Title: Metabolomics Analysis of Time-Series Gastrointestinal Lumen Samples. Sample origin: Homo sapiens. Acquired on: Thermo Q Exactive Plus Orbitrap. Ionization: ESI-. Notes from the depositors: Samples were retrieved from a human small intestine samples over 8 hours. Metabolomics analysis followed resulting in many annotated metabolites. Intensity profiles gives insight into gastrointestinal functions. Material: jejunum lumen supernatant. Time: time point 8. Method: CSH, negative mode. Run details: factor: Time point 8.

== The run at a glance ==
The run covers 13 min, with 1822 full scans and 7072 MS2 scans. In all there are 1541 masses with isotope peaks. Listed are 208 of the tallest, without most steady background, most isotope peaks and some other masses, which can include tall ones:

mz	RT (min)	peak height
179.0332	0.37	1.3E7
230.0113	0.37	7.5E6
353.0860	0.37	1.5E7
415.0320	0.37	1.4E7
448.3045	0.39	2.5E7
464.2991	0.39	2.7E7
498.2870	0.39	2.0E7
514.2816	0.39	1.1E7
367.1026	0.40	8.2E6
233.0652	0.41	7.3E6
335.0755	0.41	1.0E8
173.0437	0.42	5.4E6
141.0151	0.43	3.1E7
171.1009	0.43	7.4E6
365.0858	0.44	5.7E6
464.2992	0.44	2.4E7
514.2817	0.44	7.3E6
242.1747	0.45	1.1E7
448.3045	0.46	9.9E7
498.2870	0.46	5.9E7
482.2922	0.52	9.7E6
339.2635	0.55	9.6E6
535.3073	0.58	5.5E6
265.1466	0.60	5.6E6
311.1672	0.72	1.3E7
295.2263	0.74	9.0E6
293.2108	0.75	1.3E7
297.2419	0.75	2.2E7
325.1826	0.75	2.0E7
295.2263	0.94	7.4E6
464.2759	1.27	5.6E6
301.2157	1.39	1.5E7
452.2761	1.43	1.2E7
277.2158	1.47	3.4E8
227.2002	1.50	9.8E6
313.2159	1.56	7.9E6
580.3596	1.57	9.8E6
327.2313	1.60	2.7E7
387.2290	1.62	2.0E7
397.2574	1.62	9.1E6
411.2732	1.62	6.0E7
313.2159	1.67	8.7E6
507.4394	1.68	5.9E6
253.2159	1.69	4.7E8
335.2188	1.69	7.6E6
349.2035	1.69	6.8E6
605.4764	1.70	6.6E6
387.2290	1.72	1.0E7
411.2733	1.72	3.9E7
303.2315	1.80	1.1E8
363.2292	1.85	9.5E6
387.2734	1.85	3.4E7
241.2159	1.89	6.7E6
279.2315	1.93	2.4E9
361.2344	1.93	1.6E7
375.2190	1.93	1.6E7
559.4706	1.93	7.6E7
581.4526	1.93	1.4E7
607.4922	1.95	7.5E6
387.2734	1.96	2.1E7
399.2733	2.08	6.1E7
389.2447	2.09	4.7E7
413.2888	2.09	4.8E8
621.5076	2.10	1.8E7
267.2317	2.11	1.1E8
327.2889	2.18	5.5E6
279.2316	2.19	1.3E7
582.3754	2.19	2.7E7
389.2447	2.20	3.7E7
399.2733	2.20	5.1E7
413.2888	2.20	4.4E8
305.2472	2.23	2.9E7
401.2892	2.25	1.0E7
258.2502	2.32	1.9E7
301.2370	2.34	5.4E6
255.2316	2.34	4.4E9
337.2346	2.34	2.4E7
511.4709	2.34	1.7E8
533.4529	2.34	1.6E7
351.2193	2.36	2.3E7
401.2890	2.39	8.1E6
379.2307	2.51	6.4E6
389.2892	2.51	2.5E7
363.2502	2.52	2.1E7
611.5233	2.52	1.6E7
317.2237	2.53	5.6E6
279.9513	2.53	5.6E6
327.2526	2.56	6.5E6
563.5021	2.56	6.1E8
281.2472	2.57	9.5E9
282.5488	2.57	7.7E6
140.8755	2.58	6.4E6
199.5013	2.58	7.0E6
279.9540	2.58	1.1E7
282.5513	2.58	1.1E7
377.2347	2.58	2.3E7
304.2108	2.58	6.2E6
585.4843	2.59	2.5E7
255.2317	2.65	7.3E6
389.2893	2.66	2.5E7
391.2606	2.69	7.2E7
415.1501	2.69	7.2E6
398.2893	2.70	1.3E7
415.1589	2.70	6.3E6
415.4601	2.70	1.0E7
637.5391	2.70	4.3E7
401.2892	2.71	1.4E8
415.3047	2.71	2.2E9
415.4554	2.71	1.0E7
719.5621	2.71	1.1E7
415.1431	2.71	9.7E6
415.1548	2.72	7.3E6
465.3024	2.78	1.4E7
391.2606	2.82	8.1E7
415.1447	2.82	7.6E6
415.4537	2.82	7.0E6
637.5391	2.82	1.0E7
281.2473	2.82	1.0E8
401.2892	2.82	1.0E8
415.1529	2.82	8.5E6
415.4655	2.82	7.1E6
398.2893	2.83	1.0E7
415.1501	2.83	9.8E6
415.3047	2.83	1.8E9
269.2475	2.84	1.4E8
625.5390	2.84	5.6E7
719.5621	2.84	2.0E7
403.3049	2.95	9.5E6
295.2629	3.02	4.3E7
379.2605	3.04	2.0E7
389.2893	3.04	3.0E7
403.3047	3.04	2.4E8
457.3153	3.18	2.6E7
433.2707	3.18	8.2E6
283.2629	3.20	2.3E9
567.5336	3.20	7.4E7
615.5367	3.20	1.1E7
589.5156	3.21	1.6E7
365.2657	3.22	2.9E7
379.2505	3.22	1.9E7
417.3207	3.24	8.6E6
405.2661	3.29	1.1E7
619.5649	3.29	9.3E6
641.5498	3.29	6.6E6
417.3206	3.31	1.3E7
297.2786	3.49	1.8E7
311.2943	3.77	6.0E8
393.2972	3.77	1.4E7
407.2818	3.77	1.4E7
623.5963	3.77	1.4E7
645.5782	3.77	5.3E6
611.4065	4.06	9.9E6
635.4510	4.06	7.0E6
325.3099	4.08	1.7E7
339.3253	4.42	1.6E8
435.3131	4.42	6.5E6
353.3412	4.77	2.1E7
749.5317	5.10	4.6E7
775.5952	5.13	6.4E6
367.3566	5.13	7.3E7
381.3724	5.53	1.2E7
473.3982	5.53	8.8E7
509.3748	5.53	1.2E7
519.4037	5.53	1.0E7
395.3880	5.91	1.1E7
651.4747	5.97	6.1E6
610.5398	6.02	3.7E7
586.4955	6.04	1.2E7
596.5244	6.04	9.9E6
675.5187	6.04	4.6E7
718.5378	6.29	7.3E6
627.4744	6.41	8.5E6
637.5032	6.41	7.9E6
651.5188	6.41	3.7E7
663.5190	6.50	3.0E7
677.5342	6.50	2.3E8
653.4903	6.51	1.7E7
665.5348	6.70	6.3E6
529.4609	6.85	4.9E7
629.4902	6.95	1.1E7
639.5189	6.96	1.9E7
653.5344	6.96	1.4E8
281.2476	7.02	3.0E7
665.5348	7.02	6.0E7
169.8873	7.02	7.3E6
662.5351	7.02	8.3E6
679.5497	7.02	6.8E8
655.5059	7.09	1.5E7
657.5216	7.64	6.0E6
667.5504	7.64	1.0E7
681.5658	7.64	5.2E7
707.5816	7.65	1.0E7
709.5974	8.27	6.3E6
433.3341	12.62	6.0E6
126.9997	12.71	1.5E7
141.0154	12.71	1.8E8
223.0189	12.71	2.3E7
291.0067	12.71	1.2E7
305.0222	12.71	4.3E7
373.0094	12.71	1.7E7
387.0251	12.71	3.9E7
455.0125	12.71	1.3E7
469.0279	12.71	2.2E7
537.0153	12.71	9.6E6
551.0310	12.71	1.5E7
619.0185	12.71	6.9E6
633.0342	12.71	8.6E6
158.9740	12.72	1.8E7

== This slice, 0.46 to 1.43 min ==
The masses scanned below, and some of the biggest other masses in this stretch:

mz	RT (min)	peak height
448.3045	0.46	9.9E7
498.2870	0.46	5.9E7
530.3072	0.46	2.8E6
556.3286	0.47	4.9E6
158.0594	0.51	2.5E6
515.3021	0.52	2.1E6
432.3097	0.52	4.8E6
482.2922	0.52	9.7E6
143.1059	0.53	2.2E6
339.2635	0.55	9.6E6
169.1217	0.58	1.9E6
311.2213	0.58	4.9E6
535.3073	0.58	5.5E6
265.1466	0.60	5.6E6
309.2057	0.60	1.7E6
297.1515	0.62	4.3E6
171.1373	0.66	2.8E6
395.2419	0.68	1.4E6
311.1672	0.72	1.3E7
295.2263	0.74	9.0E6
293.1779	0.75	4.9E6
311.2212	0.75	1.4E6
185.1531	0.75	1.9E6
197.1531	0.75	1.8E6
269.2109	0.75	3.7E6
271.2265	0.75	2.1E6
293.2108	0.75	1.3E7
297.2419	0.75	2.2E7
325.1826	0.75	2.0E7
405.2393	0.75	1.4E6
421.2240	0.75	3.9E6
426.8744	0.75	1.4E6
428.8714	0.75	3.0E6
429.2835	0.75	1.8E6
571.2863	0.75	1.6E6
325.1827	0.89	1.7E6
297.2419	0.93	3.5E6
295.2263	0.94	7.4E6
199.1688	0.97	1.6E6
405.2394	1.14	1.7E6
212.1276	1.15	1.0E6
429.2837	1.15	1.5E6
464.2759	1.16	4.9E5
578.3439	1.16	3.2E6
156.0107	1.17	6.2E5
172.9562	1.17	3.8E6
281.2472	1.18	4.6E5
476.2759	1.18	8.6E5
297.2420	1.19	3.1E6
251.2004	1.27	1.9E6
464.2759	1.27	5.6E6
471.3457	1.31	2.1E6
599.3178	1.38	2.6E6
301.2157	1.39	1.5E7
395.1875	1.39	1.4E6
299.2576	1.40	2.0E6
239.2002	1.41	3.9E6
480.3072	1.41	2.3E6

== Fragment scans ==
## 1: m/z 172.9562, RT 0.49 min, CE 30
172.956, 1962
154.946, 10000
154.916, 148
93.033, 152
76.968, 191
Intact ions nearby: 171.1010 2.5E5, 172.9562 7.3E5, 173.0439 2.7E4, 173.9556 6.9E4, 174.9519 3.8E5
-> Tentative composition C7H3Cl2O-. Possibly formed in the source. Estimated probability 0.82.

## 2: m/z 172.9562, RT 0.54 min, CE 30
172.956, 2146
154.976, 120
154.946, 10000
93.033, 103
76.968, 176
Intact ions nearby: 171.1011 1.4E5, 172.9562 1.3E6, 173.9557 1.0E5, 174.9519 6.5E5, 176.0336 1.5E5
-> Tentative composition C7H3Cl2O-. Possibly formed in the source. Estimated probability 0.82.

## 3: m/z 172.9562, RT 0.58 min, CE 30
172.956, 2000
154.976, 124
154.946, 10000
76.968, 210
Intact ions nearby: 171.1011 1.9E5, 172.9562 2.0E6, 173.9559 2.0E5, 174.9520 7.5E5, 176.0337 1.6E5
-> Tentative composition C7H3Cl2O-. Possibly formed in the source. Estimated probability 0.83.

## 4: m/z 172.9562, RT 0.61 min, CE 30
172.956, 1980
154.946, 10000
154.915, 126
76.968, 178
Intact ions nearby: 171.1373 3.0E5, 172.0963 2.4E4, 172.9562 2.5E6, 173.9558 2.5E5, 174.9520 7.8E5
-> Tentative composition C7H3Cl2O-. Possibly formed in the source. Estimated probability 0.83.

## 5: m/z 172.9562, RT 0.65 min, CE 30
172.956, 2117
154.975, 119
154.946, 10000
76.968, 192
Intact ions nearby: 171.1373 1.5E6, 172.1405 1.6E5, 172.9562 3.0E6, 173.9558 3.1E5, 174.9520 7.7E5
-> Tentative composition C7H3Cl2O-. Possibly formed in the source. Estimated probability 0.82.

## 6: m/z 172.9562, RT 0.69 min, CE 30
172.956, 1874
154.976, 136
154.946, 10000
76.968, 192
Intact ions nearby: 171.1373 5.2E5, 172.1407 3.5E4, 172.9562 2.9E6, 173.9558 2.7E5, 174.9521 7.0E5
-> Tentative composition C7H3Cl2O-. Possibly formed in the source. Estimated probability 0.88.

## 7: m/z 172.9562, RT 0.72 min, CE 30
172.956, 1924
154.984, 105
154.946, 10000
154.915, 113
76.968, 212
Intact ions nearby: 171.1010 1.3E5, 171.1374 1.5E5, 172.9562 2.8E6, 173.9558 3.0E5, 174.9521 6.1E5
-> Tentative composition C7H3Cl2O-. Possibly formed in the source. Estimated probability 0.88.

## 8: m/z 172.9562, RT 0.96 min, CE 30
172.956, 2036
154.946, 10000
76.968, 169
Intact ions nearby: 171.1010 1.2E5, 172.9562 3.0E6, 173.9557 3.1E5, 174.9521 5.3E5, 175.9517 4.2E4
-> Ion formula C7H3Cl2O-; adduct and structure open. Possibly formed in the source. Estimated probability 0.92.

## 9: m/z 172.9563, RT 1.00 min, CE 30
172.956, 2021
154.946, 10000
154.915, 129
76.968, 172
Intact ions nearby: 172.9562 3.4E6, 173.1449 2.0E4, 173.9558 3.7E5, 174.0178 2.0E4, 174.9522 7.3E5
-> Ion formula C7H3Cl2O-; adduct and structure open. Possibly formed in the source. Estimated probability 0.92.

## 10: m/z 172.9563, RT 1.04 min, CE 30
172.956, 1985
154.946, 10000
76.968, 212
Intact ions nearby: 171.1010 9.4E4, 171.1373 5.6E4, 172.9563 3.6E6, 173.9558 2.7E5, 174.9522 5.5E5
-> Ion formula C7H3Cl2O-; adduct and structure open. Possibly formed in the source. Estimated probability 0.97.

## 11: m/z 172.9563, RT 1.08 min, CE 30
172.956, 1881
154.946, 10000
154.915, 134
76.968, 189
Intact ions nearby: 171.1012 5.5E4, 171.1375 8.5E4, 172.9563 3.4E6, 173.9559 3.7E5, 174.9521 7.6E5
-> Ion formula C7H3Cl2O-; adduct and structure open. Possibly formed in the source. Estimated probability 0.97.

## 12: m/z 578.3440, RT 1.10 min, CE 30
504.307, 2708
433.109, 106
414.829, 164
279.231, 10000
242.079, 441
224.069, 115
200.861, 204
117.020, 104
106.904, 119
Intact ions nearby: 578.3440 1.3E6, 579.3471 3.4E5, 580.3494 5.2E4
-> Likely the lipid LPC 18:2 (C26H50NO7P, [M+CH3COO]-). Estimated probability 0.85.
Fragment ions:
m/z 504.307 C25H47NO7P- loss of C3H6O2
m/z 279.231 C18H31O2-

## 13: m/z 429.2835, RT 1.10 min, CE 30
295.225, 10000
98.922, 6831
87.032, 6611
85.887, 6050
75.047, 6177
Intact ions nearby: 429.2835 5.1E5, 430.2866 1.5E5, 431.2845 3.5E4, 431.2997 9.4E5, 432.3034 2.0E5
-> Tentative composition C23H41O7-. Some main peaks are unassigned, so the spectrum may be mixed.

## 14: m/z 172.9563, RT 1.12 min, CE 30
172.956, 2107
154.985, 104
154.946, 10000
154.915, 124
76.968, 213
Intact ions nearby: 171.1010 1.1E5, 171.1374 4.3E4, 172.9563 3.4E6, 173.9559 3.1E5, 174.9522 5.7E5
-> Tentative composition C7H3Cl2O-. Possibly formed in the source. Estimated probability 0.83.

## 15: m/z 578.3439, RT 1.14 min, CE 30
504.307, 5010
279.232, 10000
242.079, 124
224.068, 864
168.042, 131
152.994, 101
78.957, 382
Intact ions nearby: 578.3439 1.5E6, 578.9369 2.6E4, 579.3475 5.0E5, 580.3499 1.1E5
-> Likely the lipid LPC 18:2 (C26H50NO7P, [M+CH3COO]-). Estimated probability 0.74.
Fragment ions:
m/z 504.307 C25H47NO7P- loss of C3H6O2
m/z 279.232 C18H31O2-
m/z 224.068 C7H15NO5P-

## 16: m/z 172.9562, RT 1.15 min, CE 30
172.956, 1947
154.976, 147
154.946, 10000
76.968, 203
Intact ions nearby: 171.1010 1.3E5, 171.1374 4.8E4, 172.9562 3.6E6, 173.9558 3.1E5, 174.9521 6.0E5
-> Tentative composition C7H3Cl2O-. Possibly formed in the source. Estimated probability 0.82.

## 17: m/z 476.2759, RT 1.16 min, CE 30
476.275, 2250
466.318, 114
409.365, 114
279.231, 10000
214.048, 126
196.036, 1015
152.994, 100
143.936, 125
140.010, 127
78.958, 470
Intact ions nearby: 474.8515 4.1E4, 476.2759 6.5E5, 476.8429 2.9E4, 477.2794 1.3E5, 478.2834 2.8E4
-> LPE 18:2, C23H44NO7P, [M-H]-; lysophosphatidylethanolamine by its class-specific fragments. The chain is known only by its carbons and double bonds.
Fragment ions:
m/z 476.275 C23H43NO7P- (precursor)
m/z 279.231 C18H31O2-
m/z 196.036 C5H11NO5P-
m/z 78.958 O3P-

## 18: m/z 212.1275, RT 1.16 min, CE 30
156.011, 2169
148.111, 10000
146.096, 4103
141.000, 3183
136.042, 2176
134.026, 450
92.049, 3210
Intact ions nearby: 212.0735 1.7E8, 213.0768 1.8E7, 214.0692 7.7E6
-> Candidate ion formulas, none certain: C11H18NO3-, score 0.66. The first would be C11H19NO3 as [M-H]-. If C11H18NO3-: peaks explained: 148.111 C10H14N-, 146.096 C10H12N-, 92.049 C6H6N-. Losses from the precursor: CH2O2 + H2O to 148.111. The spectrum may be mixed.

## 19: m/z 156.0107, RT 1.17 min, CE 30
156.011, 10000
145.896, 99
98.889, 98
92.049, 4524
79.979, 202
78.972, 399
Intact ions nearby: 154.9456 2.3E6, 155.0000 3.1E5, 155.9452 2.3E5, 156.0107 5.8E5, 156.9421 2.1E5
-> Candidate ion formulas, none certain: C6H6NO2S-, score 0.62. The first would be C6H7NO2S as [M-H]-.

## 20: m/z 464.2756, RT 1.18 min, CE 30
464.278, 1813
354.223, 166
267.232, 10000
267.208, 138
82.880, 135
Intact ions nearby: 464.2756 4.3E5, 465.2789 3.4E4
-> Likely the lipid LPE 17:1 (C22H44NO7P, [M-H]-). Estimated probability 0.82.
Fragment ions:
m/z 464.278 C22H43NO7P- (precursor)
m/z 267.232 C17H31O2-

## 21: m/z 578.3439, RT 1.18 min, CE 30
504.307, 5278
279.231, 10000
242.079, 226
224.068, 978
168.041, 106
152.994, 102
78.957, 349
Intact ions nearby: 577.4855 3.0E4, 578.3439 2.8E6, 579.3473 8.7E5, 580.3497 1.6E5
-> Likely the lipid LPC 18:2 (C26H50NO7P, [M+CH3COO]-). Estimated probability 0.74.
Fragment ions:
m/z 504.307 C25H47NO7P- loss of C3H6O2
m/z 279.231 C18H31O2-
m/z 224.068 C7H15NO5P-

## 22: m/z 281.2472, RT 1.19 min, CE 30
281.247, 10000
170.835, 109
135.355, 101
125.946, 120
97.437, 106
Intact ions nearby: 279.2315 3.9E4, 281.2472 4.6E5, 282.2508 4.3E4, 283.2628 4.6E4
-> Tentative composition C18H33O2-. A better scan would help confirm this.

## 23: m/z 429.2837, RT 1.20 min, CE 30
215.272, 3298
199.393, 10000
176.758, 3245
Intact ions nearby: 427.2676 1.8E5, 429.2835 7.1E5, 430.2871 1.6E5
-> Tentative composition C23H41O7-. A better scan would help confirm this. Some main peaks are unassigned, so the spectrum may be mixed.

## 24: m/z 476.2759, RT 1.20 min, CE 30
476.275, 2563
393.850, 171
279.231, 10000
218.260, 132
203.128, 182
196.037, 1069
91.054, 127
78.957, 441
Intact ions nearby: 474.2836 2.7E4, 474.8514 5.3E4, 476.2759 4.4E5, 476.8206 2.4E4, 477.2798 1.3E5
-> LPE 18:2, C23H44NO7P, [M-H]-; lysophosphatidylethanolamine by its class-specific fragments.
Fragment ions:
m/z 476.275 C23H43NO7P- (precursor)
m/z 279.231 C18H31O2-
m/z 196.037 C5H11NO5P-

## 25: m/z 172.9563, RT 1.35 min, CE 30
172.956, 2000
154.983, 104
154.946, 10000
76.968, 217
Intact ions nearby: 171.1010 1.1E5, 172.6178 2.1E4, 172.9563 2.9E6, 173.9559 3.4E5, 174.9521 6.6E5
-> Ion formula C7H3Cl2O-; adduct and structure open. Possibly formed in the source. Estimated probability 0.96.

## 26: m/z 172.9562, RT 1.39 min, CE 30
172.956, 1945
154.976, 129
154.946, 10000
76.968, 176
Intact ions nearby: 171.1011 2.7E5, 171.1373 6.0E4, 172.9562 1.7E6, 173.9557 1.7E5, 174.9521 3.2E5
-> Ion formula C7H3Cl2O-; adduct and structure open. Possibly formed in the source. Estimated probability 0.96.

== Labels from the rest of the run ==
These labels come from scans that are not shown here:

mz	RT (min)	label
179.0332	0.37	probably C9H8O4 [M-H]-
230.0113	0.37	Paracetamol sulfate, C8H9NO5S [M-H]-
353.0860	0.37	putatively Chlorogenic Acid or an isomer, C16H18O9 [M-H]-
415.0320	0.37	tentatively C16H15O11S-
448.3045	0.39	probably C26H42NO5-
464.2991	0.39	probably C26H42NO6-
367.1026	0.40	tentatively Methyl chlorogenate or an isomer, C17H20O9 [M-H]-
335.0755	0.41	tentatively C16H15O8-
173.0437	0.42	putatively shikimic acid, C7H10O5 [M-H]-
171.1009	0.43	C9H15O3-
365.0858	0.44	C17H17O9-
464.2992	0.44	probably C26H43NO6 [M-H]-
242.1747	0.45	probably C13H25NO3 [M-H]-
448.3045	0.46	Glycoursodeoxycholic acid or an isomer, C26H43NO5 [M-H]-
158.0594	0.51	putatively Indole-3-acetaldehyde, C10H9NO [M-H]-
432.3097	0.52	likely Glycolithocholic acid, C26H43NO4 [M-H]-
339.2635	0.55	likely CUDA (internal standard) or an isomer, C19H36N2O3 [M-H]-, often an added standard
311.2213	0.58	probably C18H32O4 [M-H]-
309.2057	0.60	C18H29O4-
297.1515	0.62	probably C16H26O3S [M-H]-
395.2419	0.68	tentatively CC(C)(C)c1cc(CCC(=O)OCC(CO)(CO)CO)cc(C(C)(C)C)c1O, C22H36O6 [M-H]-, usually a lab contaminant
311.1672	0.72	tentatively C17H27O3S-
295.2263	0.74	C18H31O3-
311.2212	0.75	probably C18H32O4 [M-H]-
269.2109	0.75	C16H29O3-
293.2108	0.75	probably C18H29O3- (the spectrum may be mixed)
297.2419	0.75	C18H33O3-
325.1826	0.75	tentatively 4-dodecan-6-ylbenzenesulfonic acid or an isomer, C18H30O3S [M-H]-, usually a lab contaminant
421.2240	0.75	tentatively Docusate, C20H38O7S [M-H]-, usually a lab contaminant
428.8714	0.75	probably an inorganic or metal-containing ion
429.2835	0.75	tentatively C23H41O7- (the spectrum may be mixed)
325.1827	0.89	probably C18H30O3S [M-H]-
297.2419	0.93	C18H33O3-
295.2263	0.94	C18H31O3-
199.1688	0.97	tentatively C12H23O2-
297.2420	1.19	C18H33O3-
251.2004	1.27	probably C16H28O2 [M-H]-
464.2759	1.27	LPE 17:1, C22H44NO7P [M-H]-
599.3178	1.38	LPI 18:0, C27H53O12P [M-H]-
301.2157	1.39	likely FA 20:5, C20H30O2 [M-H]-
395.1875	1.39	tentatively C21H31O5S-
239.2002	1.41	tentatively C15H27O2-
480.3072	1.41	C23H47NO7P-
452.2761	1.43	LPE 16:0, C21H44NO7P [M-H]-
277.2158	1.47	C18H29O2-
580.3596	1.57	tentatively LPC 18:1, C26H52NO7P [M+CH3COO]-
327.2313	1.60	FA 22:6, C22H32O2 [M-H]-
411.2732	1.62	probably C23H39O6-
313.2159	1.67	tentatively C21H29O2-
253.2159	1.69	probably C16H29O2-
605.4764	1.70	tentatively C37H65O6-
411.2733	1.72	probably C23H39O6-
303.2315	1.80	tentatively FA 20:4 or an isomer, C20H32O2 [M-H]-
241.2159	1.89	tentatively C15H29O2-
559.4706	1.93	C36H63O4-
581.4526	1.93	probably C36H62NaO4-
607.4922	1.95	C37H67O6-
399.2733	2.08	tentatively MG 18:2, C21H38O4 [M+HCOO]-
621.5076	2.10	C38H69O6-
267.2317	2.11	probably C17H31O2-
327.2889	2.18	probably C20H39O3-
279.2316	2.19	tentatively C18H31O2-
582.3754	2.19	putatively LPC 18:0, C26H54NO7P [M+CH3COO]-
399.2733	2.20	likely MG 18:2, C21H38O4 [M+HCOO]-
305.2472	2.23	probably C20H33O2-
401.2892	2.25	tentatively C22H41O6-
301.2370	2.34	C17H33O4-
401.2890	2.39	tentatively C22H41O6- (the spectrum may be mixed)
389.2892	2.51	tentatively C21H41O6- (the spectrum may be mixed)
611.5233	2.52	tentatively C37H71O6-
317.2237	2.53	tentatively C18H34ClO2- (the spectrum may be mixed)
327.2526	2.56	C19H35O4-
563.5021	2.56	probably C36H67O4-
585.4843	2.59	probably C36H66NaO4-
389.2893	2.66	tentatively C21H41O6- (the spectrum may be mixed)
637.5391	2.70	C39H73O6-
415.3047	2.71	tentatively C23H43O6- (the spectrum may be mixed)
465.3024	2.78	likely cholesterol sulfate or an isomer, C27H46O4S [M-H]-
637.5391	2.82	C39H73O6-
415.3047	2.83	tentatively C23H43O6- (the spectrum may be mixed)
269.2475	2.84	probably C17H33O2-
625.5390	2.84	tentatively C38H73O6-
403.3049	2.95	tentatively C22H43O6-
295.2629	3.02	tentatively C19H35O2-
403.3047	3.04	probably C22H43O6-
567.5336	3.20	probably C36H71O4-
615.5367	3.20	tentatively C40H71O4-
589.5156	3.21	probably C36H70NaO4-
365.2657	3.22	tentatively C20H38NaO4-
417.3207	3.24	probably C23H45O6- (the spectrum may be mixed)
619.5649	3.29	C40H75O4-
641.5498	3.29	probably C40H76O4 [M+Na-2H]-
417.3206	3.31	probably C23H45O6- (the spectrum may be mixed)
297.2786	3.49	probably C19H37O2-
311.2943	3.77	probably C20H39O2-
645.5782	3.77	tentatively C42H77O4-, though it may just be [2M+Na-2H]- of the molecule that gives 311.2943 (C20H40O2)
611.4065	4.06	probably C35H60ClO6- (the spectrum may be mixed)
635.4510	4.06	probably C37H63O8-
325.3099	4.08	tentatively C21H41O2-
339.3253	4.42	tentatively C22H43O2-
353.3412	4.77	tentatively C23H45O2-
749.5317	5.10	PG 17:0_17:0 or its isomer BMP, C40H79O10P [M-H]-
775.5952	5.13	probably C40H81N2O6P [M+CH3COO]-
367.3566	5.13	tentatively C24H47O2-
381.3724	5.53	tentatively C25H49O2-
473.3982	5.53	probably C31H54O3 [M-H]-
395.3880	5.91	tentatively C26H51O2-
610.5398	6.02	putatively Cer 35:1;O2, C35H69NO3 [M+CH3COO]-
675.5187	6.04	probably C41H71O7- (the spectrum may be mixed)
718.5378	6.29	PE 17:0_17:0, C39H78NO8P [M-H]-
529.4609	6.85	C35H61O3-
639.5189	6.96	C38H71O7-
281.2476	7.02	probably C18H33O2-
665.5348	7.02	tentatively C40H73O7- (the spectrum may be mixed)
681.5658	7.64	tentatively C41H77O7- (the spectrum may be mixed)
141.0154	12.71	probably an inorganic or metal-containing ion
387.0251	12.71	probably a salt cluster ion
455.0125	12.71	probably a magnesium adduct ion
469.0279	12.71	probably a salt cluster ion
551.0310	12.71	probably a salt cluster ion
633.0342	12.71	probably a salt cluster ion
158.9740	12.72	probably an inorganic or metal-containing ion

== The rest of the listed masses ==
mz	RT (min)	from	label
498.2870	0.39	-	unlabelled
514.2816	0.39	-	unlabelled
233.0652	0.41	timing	probably [M+CH3COO]- of the molecule that gives 173.0437 (putatively shikimic acid)
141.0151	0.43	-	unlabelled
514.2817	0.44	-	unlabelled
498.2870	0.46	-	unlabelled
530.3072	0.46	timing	probably [M-H+CH3COONa]- of the molecule that gives 448.3045 (Glycoursodeoxycholic acid or an isomer)
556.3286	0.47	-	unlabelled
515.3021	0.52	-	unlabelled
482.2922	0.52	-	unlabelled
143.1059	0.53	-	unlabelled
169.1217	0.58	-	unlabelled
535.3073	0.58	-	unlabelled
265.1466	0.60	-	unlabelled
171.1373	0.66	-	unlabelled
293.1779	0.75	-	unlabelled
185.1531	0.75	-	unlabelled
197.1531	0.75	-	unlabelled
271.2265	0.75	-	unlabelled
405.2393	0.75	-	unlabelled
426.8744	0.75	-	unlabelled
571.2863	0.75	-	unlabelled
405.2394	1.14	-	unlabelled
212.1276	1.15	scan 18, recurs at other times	unlabelled (perhaps background, or a peak's tail)
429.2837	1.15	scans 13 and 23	tentatively C23H41O7- (the spectrum may be mixed)
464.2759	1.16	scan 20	likely LPE 17:1, C22H44NO7P [M-H]-, often an added standard
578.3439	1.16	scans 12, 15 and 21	likely LPC 18:2, C26H50NO7P [M+CH3COO]-
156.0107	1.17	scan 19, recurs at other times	unlabelled (perhaps background, or a peak's tail)
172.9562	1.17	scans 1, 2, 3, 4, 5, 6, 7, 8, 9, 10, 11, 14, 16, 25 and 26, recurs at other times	tentatively C7H3Cl2O- (perhaps background, or a peak's tail)
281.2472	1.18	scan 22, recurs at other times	tentatively C18H33O2- (perhaps background, or a peak's tail)
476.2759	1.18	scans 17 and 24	LPE 18:2, C23H44NO7P [M-H]-
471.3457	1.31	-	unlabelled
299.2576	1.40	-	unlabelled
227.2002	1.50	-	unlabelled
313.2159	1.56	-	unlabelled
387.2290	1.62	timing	probably [M+Cl]- of the molecule that gives 411.2732 (C21H36O4)
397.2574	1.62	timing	probably [M+HCOO]- of the molecule that gives 411.2732 (C21H36O4)
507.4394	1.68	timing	probably [2M-H]- of the molecule that gives 253.2159 (C16H30O2)
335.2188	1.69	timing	probably [M-H+CH3COONa]- of the molecule that gives 253.2159 (C16H30O2)
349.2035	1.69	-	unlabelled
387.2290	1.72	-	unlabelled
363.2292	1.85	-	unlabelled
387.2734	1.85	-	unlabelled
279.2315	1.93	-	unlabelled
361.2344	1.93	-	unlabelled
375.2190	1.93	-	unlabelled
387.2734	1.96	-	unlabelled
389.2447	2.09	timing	probably [M+Cl]- of the molecule that gives 399.2733 (tentatively MG 18:2)
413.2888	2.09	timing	probably [M+CH3COO]- of the molecule that gives 399.2733 (tentatively MG 18:2)
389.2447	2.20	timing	probably [M+Cl]- of the molecule that gives 399.2733 (likely MG 18:2)
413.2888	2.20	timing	probably [M+CH3COO]- of the molecule that gives 399.2733 (likely MG 18:2)
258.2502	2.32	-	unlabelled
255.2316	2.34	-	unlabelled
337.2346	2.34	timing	probably [M-H+CH3COONa]- of the molecule that gives 301.2370 (C16H32O2)
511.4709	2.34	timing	probably [2M-H]- of the molecule that gives 301.2370 (C16H32O2)
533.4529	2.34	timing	probably [2M+Na-2H]- of the molecule that gives 301.2370 (C16H32O2)
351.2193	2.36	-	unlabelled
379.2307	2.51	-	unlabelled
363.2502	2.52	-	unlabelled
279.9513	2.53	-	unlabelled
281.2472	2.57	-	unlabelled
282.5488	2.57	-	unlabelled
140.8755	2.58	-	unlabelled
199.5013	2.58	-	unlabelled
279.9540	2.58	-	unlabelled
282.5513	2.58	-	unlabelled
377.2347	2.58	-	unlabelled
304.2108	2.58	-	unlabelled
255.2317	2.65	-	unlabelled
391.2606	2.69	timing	probably [M+Cl]- of the molecule that gives 415.3047 (tentatively C21H40O4)
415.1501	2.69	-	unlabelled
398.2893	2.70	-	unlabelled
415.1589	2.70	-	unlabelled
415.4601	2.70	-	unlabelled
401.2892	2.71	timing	probably [M+HCOO]- of the molecule that gives 415.3047 (tentatively C21H40O4)
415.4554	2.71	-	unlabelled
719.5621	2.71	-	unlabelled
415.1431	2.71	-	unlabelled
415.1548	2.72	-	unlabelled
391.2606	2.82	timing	probably [M+Cl]- of the molecule that gives 415.3047 (tentatively C21H40O4)
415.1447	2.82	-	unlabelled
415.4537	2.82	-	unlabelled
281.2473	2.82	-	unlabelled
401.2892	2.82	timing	probably [M+HCOO]- of the molecule that gives 415.3047 (tentatively C21H40O4)
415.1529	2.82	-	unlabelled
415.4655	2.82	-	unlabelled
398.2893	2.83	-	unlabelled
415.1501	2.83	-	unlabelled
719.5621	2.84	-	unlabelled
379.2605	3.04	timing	probably [M+Cl]- of the molecule that gives 403.3047 (C20H40O4)
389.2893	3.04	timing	probably [M+HCOO]- of the molecule that gives 403.3047 (C20H40O4)
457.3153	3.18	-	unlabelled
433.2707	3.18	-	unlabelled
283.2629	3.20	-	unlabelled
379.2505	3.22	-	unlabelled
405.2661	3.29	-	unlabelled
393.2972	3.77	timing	probably [M-H+CH3COONa]- of the molecule that gives 311.2943 (C20H40O2)
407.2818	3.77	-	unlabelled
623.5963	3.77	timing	probably [2M-H]- of the molecule that gives 311.2943 (C20H40O2)
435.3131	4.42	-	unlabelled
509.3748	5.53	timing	probably [M+Cl]- of the molecule that gives 473.3982 (C31H54O3)
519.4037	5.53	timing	probably [M+HCOO]- of the molecule that gives 473.3982 (C31H54O3)
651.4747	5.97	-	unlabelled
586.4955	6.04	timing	probably [M+Cl]- of the molecule that gives 610.5398 (putatively Cer 35:1;O2)
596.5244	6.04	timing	probably [M+HCOO]- of the molecule that gives 610.5398 (putatively Cer 35:1;O2)
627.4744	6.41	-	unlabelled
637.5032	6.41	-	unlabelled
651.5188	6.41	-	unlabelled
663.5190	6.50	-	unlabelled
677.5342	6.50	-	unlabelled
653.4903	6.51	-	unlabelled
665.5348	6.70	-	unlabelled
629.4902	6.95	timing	probably [M+Cl]- of the molecule that gives 639.5189 (C37H70O5)
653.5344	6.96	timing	probably [M+CH3COO]- of the molecule that gives 639.5189 (C37H70O5)
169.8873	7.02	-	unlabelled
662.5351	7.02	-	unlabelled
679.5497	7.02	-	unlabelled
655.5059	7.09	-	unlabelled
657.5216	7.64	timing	probably [M+Cl]- of the molecule that gives 681.5658 (tentatively C39H74O5)
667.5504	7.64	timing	probably [M+HCOO]- of the molecule that gives 681.5658 (tentatively C39H74O5)
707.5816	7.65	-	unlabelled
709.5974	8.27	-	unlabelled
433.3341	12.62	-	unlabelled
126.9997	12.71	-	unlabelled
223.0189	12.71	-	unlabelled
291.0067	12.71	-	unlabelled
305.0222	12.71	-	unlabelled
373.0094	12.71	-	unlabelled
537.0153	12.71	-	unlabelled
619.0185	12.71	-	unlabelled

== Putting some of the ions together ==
- At 0.42 min, 2 masses probably come from one molecule, putatively shikimic acid (C7H10O5): 173.0437 [M-H]- and 233.0652 [M+CH3COO]-.
- At 0.46 min, 2 masses probably come from one molecule, Glycoursodeoxycholic acid or an isomer (C26H43NO5): 448.3045 [M-H]- and 530.3072 [M-H+CH3COONa]-.
- At 1.62 min, 3 masses probably come from one molecule, C21H36O4: 411.2732 [M+CH3COO]-, 397.2574 [M+HCOO]- and 387.2290 [M+Cl]-.
- At 1.69 min, 3 masses probably come from one molecule, C16H30O2: 253.2159 [M-H]-, 335.2188 [M-H+CH3COONa]- and 507.4394 [2M-H]-.
- At 2.08 min, 3 masses probably come from one molecule, tentatively MG 18:2 (C21H38O4): 399.2733 [M+HCOO]-, 413.2888 [M+CH3COO]- and 389.2447 [M+Cl]-.
- At 2.20 min, 3 masses probably come from one molecule, likely MG 18:2 (C21H38O4): 399.2733 [M+HCOO]-, 413.2888 [M+CH3COO]- and 389.2447 [M+Cl]-.
- At 2.34 min, 4 masses probably come from one molecule, C16H32O2: 301.2370 [M+HCOO]-, 337.2346 [M-H+CH3COONa]-, 511.4709 [2M-H]- and 533.4529 [2M+Na-2H]-.
- At 2.71 min, 3 masses probably come from one molecule, C21H40O4: 415.3047 [M+CH3COO]-, 401.2892 [M+HCOO]- and 391.2606 [M+Cl]-.
- At 2.83 min, 3 masses probably come from one molecule, C21H40O4: 415.3047 [M+CH3COO]-, 401.2892 [M+HCOO]- and 391.2606 [M+Cl]-.
- At 3.04 min, 3 masses probably come from one molecule, C20H40O4: 403.3047 [M+CH3COO]-, 389.2893 [M+HCOO]- and 379.2605 [M+Cl]-.
- At 3.77 min, 3 masses probably come from one molecule, C20H40O2: 311.2943 [M-H]-, 393.2972 [M-H+CH3COONa]- and 623.5963 [2M-H]-.
- At 5.53 min, 3 masses probably come from one molecule, C31H54O3: 473.3982 [M-H]-, 519.4037 [M+HCOO]- and 509.3748 [M+Cl]-.
- At 6.02 min, 3 masses probably come from one molecule, putatively Cer 35:1;O2 (C35H69NO3): 610.5398 [M+CH3COO]-, 596.5244 [M+HCOO]- and 586.4955 [M+Cl]-.
- At 6.96 min, 3 masses probably come from one molecule, C37H70O5: 639.5189 [M+HCOO]-, 653.5344 [M+CH3COO]- and 629.4902 [M+Cl]-.
- At 7.64 min, 3 masses probably come from one molecule, C39H74O5: 681.5658 [M+CH3COO]-, 667.5504 [M+HCOO]- and 657.5216 [M+Cl]-.